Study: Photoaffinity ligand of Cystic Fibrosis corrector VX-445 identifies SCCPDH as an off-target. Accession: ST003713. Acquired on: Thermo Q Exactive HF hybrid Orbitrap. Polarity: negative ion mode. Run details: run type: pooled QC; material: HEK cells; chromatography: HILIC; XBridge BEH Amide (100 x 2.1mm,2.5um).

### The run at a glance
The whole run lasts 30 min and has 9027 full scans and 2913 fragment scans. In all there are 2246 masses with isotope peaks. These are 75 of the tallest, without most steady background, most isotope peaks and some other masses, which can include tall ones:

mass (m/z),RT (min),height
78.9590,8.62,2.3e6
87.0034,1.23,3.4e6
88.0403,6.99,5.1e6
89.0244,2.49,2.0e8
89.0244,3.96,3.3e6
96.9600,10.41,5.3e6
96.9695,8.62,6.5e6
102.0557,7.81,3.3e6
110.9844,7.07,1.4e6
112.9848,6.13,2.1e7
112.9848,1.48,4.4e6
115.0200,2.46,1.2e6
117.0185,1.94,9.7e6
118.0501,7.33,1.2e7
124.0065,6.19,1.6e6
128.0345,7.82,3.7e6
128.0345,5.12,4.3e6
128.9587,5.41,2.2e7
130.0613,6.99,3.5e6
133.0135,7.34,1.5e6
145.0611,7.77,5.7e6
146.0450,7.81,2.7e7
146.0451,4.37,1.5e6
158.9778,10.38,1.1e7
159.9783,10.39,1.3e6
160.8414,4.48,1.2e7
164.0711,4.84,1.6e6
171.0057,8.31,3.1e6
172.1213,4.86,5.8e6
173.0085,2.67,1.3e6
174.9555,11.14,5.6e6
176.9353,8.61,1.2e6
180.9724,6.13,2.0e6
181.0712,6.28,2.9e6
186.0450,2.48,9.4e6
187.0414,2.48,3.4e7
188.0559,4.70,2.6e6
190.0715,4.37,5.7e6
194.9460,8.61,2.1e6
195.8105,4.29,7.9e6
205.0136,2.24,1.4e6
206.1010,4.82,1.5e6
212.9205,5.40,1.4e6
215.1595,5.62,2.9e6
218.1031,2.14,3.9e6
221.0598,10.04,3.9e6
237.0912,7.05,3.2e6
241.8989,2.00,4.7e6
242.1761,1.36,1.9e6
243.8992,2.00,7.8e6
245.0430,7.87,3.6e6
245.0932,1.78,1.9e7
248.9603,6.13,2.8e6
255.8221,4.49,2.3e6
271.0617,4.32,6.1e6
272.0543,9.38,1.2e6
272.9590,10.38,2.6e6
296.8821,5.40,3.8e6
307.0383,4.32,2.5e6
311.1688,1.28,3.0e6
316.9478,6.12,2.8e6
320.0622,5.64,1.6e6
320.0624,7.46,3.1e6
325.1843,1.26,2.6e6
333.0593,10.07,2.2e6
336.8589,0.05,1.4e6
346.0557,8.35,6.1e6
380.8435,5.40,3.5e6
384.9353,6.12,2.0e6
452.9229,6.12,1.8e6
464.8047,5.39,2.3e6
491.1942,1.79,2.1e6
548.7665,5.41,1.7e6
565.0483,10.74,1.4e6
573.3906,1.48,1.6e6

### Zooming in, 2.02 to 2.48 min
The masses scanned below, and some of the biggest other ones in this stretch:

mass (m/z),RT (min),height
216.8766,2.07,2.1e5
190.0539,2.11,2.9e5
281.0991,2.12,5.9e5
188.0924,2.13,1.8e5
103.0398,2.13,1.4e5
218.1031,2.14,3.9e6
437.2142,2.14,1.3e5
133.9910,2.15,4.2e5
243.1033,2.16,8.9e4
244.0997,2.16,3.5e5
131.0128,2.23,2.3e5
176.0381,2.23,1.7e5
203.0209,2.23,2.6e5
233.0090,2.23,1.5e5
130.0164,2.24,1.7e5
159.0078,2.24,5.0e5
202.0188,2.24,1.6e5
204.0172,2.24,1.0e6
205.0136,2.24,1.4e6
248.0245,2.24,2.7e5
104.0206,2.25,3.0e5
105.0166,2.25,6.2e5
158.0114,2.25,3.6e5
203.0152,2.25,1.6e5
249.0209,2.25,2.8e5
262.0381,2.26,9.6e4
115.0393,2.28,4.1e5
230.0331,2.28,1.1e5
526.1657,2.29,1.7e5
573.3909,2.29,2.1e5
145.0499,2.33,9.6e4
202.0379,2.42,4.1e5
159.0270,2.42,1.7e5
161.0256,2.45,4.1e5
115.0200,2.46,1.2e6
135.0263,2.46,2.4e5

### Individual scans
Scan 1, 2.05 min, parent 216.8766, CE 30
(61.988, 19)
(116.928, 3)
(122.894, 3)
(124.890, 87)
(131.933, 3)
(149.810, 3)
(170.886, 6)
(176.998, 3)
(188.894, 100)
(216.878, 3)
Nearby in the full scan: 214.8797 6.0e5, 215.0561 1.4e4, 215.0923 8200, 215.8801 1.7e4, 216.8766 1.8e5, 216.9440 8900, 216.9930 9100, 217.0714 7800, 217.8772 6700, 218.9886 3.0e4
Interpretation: Likely inorganic or metal-containing ion. Confidence 0.80.

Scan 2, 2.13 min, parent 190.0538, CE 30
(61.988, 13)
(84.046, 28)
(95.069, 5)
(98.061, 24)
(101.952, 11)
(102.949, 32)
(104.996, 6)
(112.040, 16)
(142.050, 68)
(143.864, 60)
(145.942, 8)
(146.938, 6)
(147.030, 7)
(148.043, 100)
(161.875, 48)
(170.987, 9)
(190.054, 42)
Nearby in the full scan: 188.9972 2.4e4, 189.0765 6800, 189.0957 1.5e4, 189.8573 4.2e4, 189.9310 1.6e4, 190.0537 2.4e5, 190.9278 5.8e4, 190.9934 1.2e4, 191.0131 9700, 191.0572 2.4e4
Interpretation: Ion formula C7H12NO3S-; adduct and structure open. Confidence 1.00. Likely class: Carboxylic acids and derivatives.
Assigned peaks:
  84.046 = C4H6NO-
  98.061 = C5H8NO-
  112.040 = C5H6NO2-
  142.050 = C6H8NO3-
  148.043 = C5H10NO2S-
  190.054 = precursor

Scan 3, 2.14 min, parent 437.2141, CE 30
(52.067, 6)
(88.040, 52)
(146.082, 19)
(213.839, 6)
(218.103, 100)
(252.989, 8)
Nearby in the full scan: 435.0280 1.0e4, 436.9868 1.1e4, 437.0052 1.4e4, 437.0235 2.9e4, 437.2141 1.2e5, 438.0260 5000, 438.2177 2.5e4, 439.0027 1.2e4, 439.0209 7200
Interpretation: Ion formula C18H33N2O10-; adduct and structure open. Confidence 1.00. Likely class: Organooxygen compounds.
Assigned peaks:
  88.040 = C3H6NO2-
  146.082 = C6H12NO3-
  218.103 = C9H16NO5-

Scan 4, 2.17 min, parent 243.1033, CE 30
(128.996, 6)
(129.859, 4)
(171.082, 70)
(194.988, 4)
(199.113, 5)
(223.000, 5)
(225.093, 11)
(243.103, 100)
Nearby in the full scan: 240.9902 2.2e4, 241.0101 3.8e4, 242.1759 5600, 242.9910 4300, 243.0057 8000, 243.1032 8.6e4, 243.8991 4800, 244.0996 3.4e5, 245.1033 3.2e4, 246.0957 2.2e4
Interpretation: Precursor loses H2O to 225.093. Formula candidates: C15H15O3- 0.83. The first would be C15H16O3 as [M-H]-. Under C15H15O3-: fragment formulas: 225.093 C15H13O2-, 199.113 C14H15O-, 171.082 C12H11O-. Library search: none.

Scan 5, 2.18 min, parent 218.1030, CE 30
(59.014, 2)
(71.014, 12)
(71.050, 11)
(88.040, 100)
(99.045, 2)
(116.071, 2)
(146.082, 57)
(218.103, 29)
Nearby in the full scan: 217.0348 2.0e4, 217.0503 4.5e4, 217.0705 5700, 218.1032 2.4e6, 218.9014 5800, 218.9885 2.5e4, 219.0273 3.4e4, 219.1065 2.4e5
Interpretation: [M-H]- of pantothenic acid (C9H17NO5); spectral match. CC(C)(CO)C(O)C(=O)NCCC(=O)O.
Assigned peaks:
  59.014 = C2H3O2- acetate or sugar cross-ring ion
  71.014 = C3H3O2-
  71.050 = C4H7O- (piece *C(C)(C)CO)
  88.040 = C3H6NO2-
  99.045 = C5H7O2-
  116.071 = C5H10NO2-
  146.082 = C6H12NO3- (piece *NC(=O)C(O)C(C)(C)CO)
  218.103 = precursor

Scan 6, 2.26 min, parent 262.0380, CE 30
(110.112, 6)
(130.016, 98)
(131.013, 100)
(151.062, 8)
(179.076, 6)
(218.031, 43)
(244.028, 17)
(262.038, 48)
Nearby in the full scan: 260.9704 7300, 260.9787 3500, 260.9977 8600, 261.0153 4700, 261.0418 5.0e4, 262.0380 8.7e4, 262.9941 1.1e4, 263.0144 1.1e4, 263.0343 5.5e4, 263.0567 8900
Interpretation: Likely metal adduct ion. Confidence 0.60.

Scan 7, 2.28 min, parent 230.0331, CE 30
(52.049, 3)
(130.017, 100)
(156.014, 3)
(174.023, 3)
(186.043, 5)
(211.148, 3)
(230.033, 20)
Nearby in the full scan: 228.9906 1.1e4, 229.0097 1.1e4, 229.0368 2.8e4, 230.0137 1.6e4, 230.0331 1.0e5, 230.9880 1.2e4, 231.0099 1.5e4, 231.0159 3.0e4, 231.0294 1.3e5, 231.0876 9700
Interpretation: Formula C6H9ClF3N3O ([M-H]-), rings plus double bonds: 2. No structure assigned.
Assigned peaks:
  130.017 = C4H5ClN3-
  230.033 = precursor

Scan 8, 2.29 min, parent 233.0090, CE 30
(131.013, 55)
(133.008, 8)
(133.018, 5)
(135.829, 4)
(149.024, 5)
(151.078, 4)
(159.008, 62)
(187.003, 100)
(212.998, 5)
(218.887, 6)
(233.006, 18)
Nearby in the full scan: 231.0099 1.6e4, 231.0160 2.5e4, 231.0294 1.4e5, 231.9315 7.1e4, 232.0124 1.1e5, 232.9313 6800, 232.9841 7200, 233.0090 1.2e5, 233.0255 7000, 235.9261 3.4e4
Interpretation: Precursor loses CH2O2 to 187.003, C2H2O3 to 159.008. Formula: undetermined. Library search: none.

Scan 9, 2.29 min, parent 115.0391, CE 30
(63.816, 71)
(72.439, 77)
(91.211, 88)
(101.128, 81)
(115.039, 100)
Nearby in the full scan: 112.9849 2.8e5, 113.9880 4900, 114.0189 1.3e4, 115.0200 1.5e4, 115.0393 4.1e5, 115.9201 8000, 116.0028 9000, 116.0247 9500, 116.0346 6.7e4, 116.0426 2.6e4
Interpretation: Ion formula probably C5H7O3-. This scan alone may not settle the call. Much of the strong signal is not assigned to this ion.

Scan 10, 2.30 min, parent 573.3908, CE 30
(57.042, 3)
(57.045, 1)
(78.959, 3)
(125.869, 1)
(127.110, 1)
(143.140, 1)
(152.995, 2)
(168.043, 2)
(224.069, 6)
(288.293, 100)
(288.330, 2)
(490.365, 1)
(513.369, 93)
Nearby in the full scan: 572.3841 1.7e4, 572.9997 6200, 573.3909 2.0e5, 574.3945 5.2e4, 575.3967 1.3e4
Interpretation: Precursor loses C2H4O2 to 513.369. Formula candidates: C33H53N2O6- 0.33. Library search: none.

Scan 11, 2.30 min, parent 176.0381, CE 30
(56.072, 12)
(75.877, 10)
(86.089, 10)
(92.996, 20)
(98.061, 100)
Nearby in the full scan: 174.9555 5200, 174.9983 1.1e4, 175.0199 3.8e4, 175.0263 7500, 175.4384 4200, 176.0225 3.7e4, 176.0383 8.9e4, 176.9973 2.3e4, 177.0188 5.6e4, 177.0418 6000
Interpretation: Likely formula C6H11NO3S ([M-H]-, ion C6H10NO3S-). Confidence 0.75.
Structure candidates for C6H11NO3S [M-H]-, most likely first:
  2-(2-oxopropylamino)-3-sulfanylpropanoic acid, CC(=O)CNC(CS)C(=O)O, p=0.05
  2-acetamido-4-sulfanylbutanoic acid, CC(=O)NC(CCS)C(=O)O, p=0.04
  O=C(O)CNC(=O)CCCS (in silico), p=0.03
  something else, p=0.88
Assigned peaks:
  98.061 = C5H8NO-

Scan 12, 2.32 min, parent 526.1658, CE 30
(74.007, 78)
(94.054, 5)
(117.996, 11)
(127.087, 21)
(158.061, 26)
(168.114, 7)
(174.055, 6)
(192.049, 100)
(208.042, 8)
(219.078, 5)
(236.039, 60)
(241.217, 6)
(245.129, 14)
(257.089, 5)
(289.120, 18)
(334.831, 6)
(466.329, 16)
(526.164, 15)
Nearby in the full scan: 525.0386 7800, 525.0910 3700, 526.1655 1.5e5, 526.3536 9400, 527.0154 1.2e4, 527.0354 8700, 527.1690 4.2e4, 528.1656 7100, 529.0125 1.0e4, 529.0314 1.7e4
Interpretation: Likely formula C26H29N3O7S ([M-H]-, ion C26H28N3O7S-). Confidence 0.74.
Assigned peaks:
  74.007 = C2H4NS-
  117.996 = C3H4NO2S-
  127.087 = C6H11N2O-
  158.061 = C10H8NO-
  168.114 = C8H14N3O-
  174.055 = C10H8NO2-
  192.049 = C10H10NOS-
  208.042 = C10H10NO2S-
  236.039 = C11H10NO3S-
  245.129 = C14H17N2O2-
  526.164 = precursor

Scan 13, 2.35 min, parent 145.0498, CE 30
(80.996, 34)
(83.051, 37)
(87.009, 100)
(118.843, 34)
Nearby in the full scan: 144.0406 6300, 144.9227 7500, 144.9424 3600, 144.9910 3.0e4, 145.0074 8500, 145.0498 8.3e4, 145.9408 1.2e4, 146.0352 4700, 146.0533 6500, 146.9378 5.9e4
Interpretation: Ion formula probably C6H9O4-. Confidence 0.84.
Assigned peaks:
  83.051 = C5H7O-
  87.009 = C3H3O3-

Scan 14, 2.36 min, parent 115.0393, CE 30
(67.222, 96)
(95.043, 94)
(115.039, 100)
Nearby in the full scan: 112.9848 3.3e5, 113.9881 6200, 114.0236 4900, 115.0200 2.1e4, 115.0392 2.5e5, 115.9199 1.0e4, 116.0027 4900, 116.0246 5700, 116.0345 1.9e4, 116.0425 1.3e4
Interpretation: Ion formula probably C5H7O3-. This scan alone may not settle the call.

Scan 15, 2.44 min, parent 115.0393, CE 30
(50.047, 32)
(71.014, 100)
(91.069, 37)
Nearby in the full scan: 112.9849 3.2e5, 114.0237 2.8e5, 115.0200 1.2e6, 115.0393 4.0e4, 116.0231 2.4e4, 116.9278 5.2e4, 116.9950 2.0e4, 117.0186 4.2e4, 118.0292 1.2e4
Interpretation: Likely formula C5H8O3 ([M-H]-, ion C5H7O3-). Confidence 0.83. The spectrum may be mixed.
Structure candidates for C5H8O3 [M-H]-, most likely first:
  4-methyloxetane-2-carboxylic acid, CC1CC(C(=O)O)O1, p=0.33
  2-Oxopentanoic acid, CCCC(=O)C(=O)O, p=0.12
  4-hydroxy-3-methylbut-2-enoic acid, CC(=CC(=O)O)CO, p=0.11
  Hydroxyethyl acrylate, C=CC(=O)OCCO, p=0.06
  something else, p=0.38
Assigned peaks:
  71.014 = C3H3O2-

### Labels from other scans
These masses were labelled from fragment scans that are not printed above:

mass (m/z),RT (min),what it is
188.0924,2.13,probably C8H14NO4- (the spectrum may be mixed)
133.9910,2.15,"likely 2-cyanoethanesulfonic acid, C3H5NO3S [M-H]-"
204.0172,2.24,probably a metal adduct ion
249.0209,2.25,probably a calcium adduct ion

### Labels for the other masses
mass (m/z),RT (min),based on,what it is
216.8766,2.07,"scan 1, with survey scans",probably an isotope peak of 214.8797
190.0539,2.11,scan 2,C7H12NO3S-
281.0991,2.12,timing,probably [M+NO3]- of the molecule that gives 218.1031 (putatively pantothenic acid)
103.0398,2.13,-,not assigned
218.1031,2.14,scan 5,"putatively pantothenic acid, C9H17NO5 [M-H]-"
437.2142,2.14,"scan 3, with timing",probably [2M-H]- of the molecule that gives 218.1031 (putatively pantothenic acid)
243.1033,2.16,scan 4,not assigned
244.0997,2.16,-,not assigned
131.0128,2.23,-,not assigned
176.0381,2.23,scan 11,probably C6H11NO3S [M-H]-
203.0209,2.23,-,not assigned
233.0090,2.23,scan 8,not assigned
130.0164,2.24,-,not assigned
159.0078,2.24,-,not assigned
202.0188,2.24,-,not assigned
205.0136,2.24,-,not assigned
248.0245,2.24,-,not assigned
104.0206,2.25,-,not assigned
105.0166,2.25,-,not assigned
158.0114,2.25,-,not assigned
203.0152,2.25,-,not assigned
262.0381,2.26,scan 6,probably a metal adduct ion
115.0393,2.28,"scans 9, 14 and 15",probably C5H8O3 [M-H]- (the spectrum may be mixed)
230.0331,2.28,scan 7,probably C6H9ClF3N3O [M-H]-
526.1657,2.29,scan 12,probably C26H29N3O7S [M-H]-
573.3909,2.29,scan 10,not assigned
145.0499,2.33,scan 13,tentatively C6H9O4-
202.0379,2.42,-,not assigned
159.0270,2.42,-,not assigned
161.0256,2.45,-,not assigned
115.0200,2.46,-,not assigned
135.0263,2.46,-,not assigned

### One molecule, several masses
- At 2.14 min, 3 masses probably come from one molecule, putatively pantothenic acid (C9H17NO5): 218.1031 [M-H]-, 281.0991 [M+NO3]- and 437.2142 [2M-H]-.